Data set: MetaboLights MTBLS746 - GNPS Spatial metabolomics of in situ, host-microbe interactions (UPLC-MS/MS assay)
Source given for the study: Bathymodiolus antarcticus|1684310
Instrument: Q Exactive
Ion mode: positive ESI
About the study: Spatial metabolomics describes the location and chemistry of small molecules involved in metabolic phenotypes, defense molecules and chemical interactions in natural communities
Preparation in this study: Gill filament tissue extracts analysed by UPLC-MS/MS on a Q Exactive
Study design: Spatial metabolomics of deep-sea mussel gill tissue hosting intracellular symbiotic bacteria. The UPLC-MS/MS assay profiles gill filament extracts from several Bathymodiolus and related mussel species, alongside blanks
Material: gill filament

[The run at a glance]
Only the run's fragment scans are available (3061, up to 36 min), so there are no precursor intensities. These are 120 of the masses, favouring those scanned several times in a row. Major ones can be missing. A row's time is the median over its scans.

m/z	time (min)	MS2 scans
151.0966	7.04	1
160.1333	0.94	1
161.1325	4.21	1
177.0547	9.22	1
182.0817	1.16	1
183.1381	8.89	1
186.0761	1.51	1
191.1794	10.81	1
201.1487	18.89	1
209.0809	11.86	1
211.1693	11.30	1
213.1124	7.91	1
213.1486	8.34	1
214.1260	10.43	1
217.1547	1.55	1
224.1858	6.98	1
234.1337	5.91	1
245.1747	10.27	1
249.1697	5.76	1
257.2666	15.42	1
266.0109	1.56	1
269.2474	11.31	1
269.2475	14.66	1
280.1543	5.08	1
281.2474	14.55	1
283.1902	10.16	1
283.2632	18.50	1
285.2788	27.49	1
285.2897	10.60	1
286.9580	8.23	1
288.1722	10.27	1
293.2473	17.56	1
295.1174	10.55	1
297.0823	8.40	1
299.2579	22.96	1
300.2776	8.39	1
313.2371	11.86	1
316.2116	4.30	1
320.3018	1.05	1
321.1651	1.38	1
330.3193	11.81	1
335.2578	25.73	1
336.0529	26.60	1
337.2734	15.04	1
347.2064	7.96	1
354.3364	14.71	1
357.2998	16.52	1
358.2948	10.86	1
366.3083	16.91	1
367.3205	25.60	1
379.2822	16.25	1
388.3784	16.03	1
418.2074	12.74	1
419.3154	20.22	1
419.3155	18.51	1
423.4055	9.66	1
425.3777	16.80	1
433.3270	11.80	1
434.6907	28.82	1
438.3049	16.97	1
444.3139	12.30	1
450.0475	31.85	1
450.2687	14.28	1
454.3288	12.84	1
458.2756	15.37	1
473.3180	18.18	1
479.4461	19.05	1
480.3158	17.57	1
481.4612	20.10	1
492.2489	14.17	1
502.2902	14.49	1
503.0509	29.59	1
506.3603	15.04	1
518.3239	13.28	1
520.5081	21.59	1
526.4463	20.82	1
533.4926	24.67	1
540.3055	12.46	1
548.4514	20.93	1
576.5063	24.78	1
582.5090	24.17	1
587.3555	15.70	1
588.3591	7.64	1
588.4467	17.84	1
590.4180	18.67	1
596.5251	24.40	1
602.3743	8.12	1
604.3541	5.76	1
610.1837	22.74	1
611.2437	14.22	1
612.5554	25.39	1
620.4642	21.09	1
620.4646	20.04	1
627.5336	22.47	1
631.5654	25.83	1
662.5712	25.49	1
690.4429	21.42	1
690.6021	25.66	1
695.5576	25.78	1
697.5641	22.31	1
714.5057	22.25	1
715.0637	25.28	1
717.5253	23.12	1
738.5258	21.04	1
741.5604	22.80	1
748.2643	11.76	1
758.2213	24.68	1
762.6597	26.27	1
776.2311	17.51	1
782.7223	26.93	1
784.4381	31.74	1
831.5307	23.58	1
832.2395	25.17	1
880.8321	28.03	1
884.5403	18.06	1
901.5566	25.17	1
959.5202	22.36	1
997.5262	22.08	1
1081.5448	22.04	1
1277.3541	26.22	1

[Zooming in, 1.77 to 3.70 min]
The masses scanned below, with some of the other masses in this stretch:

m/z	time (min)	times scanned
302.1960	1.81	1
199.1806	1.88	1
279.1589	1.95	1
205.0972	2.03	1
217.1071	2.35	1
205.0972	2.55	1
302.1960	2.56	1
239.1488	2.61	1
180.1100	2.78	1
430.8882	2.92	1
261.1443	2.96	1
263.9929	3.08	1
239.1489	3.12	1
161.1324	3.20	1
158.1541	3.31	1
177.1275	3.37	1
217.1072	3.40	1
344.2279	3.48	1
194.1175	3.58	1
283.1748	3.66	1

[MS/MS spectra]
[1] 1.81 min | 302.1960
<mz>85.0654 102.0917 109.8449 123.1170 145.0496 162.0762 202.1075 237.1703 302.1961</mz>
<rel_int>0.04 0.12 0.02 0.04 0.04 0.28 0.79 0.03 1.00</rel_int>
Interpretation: [M+H]+ of C15H27NO5, probably CC1(C)CC(O)CC(C)(C)N1CCOC(=O)CCC(=O)O. Estimated probability 0.73.
Assigned peaks:
- m/z 85.0654 C5H9O+
- m/z 102.0917 C5H12NO+
- m/z 123.1170 C9H15+ (C6H13NO5 lost)
- m/z 145.0496 C6H9O4+ (piece *CCOC(=O)CCC(=O)O)
- m/z 162.0762 C6H12NO4+ (C9H16O lost)
- m/z 202.1075 C9H16NO4+ (C6H12O lost)
- m/z 237.1703 C11H25O5+ (C4H3N lost)
- m/z 302.1961 precursor
Structure candidates for C15H27NO5 [M+H]+, most likely first:
- CC1(C)CC(O)CC(C)(C)N1CCOC(=O)CCC(=O)O: 0.73
- not listed: 0.27

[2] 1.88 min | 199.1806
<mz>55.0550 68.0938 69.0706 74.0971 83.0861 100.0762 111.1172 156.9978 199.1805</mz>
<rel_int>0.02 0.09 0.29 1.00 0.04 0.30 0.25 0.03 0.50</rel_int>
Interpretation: C11H23N2O+; most likely C11H22N2O as [M+H]+. No structure assigned. Estimated probability 0.90. Class: Organic carbonic acids and derivatives.
Assigned peaks:
- m/z 69.0706 C5H9+ (C6H14N2O lost)
- m/z 74.0971 C4H12N+ (C7H11NO lost)
- m/z 83.0861 C6H11+ (C5H12N2O lost)
- m/z 100.0762 C5H10NO+ (C6H13N lost)
- m/z 111.1172 C8H15+ (C3H8N2O lost)
- m/z 199.1805 precursor
Structure candidates for C11H22N2O [M+H]+, most likely first:
- 3-cyclohexyl-1,1-diethylurea, CCN(CC)C(=O)NC1CCCCC1: 0.11
- not listed: 0.89

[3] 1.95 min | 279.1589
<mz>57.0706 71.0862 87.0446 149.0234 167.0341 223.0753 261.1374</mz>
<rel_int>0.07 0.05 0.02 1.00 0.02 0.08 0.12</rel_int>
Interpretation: C16H23O4+; most likely C16H22O4 as [M+H]+. No structure assigned. Estimated probability 0.82. Class: Benzene and substituted derivatives.
Assigned peaks:
- m/z 57.0706 C4H9+
- m/z 71.0862 C5H11+
- m/z 149.0234 C8H5O3+ (C8H18O lost)
Structure candidates for C16H22O4 [M+H]+, most likely first:
- Diisobutyl phthalate, CC(C)COC(=O)c1ccccc1C(=O)OCC(C)C: 0.23
- MEHP, CCCCC(CC)COC(=O)c1ccccc1C(=O)O: 0.13
- Octyl hydrogen phthalate, CCCCCCCCOC(=O)c1ccccc1C(=O)O: 0.10
- Dibutyl phthalate, CCCCOC(=O)c1ccccc1C(=O)OCCCC: 0.09
- not listed: 0.45

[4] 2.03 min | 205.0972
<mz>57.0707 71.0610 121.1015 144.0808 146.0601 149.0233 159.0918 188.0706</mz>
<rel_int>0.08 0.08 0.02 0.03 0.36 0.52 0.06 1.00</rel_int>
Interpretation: [M+H]+ of C11H12N2O2; a weak lead is Tryptophan, NC(Cc1c[nH]c2ccccc12)C(=O)O or something close to it. Estimated probability 0.63. Class: Indoles and derivatives.
Assigned peaks:
- m/z 57.0707 C4H9+ (C7H4N2O2 lost)
- m/z 71.0610 C3H7N2+ (C8H6O2 lost)
- m/z 146.0601 C9H8NO+ (C2H5NO lost)
- m/z 159.0918 C10H11N2+ (CH2O2 lost)
- m/z 188.0706 C11H10NO2+ (NH3 lost)
Structure candidates for C11H12N2O2 [M+H]+, most likely first:
- Tryptophan, NC(Cc1c[nH]c2ccccc12)C(=O)O: 0.29
- 2-(1H-indol-3-ylmethylamino)acetic acid, O=C(O)CNCc1c[nH]c2ccccc12: 0.09
- not listed: 0.62

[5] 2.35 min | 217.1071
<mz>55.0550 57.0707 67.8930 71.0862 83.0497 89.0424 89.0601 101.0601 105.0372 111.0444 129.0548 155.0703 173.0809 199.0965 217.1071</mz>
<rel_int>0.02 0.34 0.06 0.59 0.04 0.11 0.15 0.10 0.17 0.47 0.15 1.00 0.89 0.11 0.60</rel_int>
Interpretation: Composition C10H17O5+; not identified further. This scan alone may not settle the call. Estimated probability 0.96.
Assigned peaks:
- m/z 57.0707 C4H9+ (C6H8O5 lost)
- m/z 71.0862 C5H11+ (C5H6O5 lost)
- m/z 83.0497 C5H7O+ (C5H10O4 lost)
- m/z 89.0601 C4H9O2+ (C6H8O3 lost)
- m/z 101.0601 C5H9O2+ (C5H8O3 lost)
- m/z 111.0444 C6H7O2+ (C4H10O3 lost)
- m/z 129.0548 C6H9O3+ (C4H8O2 lost)
- m/z 155.0703 C8H11O3+ (C2H6O2 lost)
- m/z 173.0809 C8H13O4+ (C2H4O lost)
- m/z 199.0965 C10H15O4+ (H2O lost)
- m/z 217.1071 precursor

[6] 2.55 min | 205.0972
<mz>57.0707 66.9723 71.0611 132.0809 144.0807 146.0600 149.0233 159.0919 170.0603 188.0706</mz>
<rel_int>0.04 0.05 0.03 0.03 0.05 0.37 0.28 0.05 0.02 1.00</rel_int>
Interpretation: [M+H]+ of C11H12N2O2, probably Tryptophan, NC(Cc1c[nH]c2ccccc12)C(=O)O. Estimated probability 0.81. Class: Indoles and derivatives.
Assigned peaks:
- m/z 57.0707 C4H9+ (C7H4N2O2 lost)
- m/z 144.0807 C10H10N+ (CH3NO2 lost)
- m/z 146.0600 C9H8NO+ (C2H5NO lost)
- m/z 159.0919 C10H11N2+ tryptophan immonium
- m/z 188.0706 C11H10NO2+ (NH3 lost)
Structure candidates for C11H12N2O2 [M+H]+, most likely first:
- Tryptophan, NC(Cc1c[nH]c2ccccc12)C(=O)O: 0.81
- not listed: 0.19

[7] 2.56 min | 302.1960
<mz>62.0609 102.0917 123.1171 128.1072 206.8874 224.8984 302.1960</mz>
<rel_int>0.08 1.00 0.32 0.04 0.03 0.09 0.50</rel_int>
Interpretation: Tentatively CC1(C)CC(OC(=O)CCC(=O)O)CC(C)(C)N1CCO (C15H27NO5, [M+H]+). Estimated probability 0.63.
Assigned peaks:
- m/z 62.0609 C2H8NO+
- m/z 102.0917 C5H12NO+
- m/z 123.1171 C9H15+ (C6H13NO5 lost)
- m/z 302.1960 precursor
Structure candidates for C15H27NO5 [M+H]+, most likely first:
- CC1(C)CC(OC(=O)CCC(=O)O)CC(C)(C)N1CCO: 0.63
- CC1(C)CC(O)CC(C)(C)N1CCOC(=O)CCC(=O)O: 0.05
- CCON1C(C)(C)CC(OC(=O)CCC(=O)O)CC1(C)C: 0.04
- CC(O)N1C(C)(C)CC(OC(=O)CCC(=O)O)CC1(C)C: 0.03
- not listed: 0.25

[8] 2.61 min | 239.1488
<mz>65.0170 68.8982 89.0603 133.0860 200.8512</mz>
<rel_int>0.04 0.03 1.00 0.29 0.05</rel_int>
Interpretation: Tentatively pentaethylene glycol, OCCOCCOCCOCCOCCO (C10H22O6, [M+H]+). Estimated probability 0.67. Class: Organooxygen compounds.
Assigned peaks:
- m/z 89.0603 C4H9O2+ (C6H14O4 lost)
- m/z 133.0860 C6H13O3+ (C4H10O3 lost)
Structure candidates for C10H22O6 [M+H]+, most likely first:
- pentaethylene glycol, OCCOCCOCCOCCOCCO: 0.67
- not listed: 0.33

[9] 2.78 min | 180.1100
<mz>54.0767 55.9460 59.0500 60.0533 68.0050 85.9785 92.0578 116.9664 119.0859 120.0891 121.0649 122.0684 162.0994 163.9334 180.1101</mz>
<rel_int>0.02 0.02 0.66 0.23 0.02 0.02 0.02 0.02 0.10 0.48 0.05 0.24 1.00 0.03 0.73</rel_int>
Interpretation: Composition C11H15O2+; not identified further. What was isolated is the M+1 isotope of that ion.

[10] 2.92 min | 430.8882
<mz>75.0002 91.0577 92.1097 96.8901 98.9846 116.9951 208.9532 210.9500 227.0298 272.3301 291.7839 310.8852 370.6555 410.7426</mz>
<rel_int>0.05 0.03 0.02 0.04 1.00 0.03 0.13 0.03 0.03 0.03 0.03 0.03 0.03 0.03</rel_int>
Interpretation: Reads as inorganic or metal-containing ion. Estimated probability 0.80.

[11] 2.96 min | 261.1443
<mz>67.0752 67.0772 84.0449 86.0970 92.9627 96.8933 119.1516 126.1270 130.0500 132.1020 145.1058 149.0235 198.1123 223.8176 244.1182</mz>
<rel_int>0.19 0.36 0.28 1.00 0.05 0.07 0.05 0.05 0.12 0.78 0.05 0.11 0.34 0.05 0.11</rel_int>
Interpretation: [M+H]+ of C11H20N2O5; a weak lead is gamma-Glutamylleucine, CC(C)CC(NC(=O)CCC(N)C(=O)O)C(=O)O or something close to it. Estimated probability 0.55. Class: Carboxylic acids and derivatives.
Assigned peaks:
- m/z 84.0449 C4H6NO+ (C7H15NO4 lost)
- m/z 86.0970 C5H12N+ (C6H9NO5 lost)
- m/z 130.0500 C5H8NO3+ (C6H13NO2 lost)
- m/z 132.1020 C6H14NO2+ (C5H7NO3 lost)
- m/z 198.1123 C10H16NO3+ (CH5NO2 lost)
- m/z 244.1182 C11H18NO5+ (NH3 lost)

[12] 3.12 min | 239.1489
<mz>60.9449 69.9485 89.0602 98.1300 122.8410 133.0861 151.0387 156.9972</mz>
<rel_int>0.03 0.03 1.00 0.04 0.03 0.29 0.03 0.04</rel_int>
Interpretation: [M+H]+ of C10H22O6, probably pentaethylene glycol, OCCOCCOCCOCCOCCO. Estimated probability 0.72.
Assigned peaks:
- m/z 89.0602 C4H9O2+ (piece *CCOCCO)
- m/z 133.0861 C6H13O3+ (piece *CCOCCOCCO)
Structure candidates for C10H22O6 [M+H]+, most likely first:
- pentaethylene glycol, OCCOCCOCCOCCOCCO: 0.72
- not listed: 0.28

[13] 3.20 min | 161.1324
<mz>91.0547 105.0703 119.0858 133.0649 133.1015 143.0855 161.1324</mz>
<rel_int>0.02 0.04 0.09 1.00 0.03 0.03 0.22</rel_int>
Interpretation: Composition C12H17+; not identified further.

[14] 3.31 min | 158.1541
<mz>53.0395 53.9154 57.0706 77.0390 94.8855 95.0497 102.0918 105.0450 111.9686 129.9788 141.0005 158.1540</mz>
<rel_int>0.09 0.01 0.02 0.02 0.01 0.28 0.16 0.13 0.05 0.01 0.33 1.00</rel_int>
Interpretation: C9H20NO+; most likely C9H19NO as [M+H]+. No structure assigned.

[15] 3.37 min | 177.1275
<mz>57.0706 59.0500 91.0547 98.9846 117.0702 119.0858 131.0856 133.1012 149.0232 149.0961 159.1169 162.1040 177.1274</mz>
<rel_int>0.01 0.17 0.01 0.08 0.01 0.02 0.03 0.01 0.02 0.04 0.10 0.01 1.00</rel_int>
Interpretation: C12H17O+; most likely C12H16O as [M+H]+. No structure assigned. Estimated probability 0.82.
Assigned peaks:
- m/z 59.0500 C3H7O+ (C9H10 lost)
- m/z 91.0547 C7H7+ (C5H10O lost)
- m/z 117.0702 C9H9+ (C3H8O lost)
- m/z 119.0858 C9H11+ (C3H6O lost)
- m/z 131.0856 C10H11+ (C2H6O lost)
- m/z 149.0961 C10H13O+ (C2H4 lost)
- m/z 159.1169 C12H15+ (H2O lost)
- m/z 177.1274 precursor

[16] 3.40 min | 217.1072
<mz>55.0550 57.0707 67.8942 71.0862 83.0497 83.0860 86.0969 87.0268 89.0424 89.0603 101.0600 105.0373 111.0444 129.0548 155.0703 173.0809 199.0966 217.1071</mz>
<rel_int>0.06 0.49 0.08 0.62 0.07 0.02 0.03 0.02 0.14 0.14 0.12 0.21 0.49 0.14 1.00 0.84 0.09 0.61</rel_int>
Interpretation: C10H17O5+; most likely C10H16O5 as [M+H]+. No structure assigned. Estimated probability 0.74.
Assigned peaks:
- m/z 55.0550 C4H7+ (C6H10O5 lost)
- m/z 57.0707 C4H9+ (C6H8O5 lost)
- m/z 71.0862 C5H11+ (C5H6O5 lost)
- m/z 83.0497 C5H7O+ (C5H10O4 lost)
- m/z 89.0603 C4H9O2+ (C6H8O3 lost)
- m/z 101.0600 C5H9O2+ (C5H8O3 lost)
- m/z 111.0444 C6H7O2+ (C4H10O3 lost)
- m/z 129.0548 C6H9O3+ (C4H8O2 lost)
- m/z 155.0703 C8H11O3+ (C2H6O2 lost)
- m/z 173.0809 C8H13O4+ (C2H4O lost)
- m/z 199.0966 C10H15O4+ (H2O lost)
- m/z 217.1071 precursor

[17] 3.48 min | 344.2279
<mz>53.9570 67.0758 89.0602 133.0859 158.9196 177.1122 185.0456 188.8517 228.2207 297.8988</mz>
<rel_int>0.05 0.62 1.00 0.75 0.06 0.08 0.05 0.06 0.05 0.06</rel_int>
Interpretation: Likely heptaethylene glycol, OCCOCCOCCOCCOCCOCCOCCO or a close isomer (C14H30O8, [M+NH4]+). Estimated probability 0.90. Class: Organooxygen compounds.
Assigned peaks:
- m/z 89.0602 C4H9O2+
- m/z 133.0859 C6H13O3+
- m/z 177.1122 C8H17O4+
Structure candidates for C14H30O8 [M+NH4]+, most likely first:
- heptaethylene glycol, OCCOCCOCCOCCOCCOCCOCCO: 0.43
- not listed: 0.57

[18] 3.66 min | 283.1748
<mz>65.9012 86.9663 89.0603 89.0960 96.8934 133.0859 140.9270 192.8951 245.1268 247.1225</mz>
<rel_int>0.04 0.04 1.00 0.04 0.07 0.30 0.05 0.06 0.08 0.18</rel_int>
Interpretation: Tentatively Hexaethylene glycol, OCCOCCOCCOCCOCCOCCO (C12H26O7, [M+H]+). Estimated probability 0.64. Class: Organooxygen compounds.
Assigned peaks:
- m/z 89.0603 C4H9O2+ (C8H18O5 lost)
- m/z 133.0859 C6H13O3+ (C6H14O4 lost)
Structure candidates for C12H26O7 [M+H]+, most likely first:
- Hexaethylene glycol, OCCOCCOCCOCCOCCOCCO: 0.64
- not listed: 0.36

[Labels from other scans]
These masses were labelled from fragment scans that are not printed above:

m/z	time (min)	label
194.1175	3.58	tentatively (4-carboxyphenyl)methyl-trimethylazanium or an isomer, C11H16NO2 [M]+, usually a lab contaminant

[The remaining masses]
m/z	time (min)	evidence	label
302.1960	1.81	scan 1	likely CC1(C)CC(O)CC(C)(C)N1CCOC(=O)CCC(=O)O, C15H27NO5 [M+H]+, usually a lab contaminant
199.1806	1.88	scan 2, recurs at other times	probably C11H22N2O [M+H]+ (perhaps background, or a peak's tail)
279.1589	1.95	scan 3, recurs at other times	probably C16H22O4 [M+H]+ (perhaps background, or a peak's tail)
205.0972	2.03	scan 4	tentatively Tryptophan or an isomer, C11H12N2O2 [M+H]+
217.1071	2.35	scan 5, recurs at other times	probably C10H17O5+ (perhaps background, or a peak's tail)
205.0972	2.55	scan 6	likely Tryptophan, C11H12N2O2 [M+H]+
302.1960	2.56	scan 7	tentatively CC1(C)CC(OC(=O)CCC(=O)O)CC(C)(C)N1CCO, C15H27NO5 [M+H]+, usually a lab contaminant
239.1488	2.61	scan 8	tentatively pentaethylene glycol, C10H22O6 [M+H]+, usually a lab contaminant
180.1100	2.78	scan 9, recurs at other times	perhaps an isotope peak of C11H15O2+ (perhaps background, or a peak's tail)
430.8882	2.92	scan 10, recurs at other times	probably an inorganic or metal-containing ion (perhaps background, or a peak's tail)
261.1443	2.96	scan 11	tentatively gamma-Glutamylleucine or an isomer, C11H20N2O5 [M+H]+
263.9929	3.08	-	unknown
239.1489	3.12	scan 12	likely pentaethylene glycol, C10H22O6 [M+H]+, usually a lab contaminant
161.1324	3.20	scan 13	probably C12H17+
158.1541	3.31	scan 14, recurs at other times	probably C9H19NO [M+H]+ (perhaps background, or a peak's tail)
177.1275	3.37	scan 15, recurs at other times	probably C12H16O [M+H]+ (perhaps background, or a peak's tail)
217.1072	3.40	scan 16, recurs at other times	probably C10H16O5 [M+H]+ (perhaps background, or a peak's tail)
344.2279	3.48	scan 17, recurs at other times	likely heptaethylene glycol or an isomer, C14H30O8 [M+NH4]+, usually a lab contaminant (perhaps background, or a peak's tail)
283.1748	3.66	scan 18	tentatively Hexaethylene glycol, C12H26O7 [M+H]+, usually a lab contaminant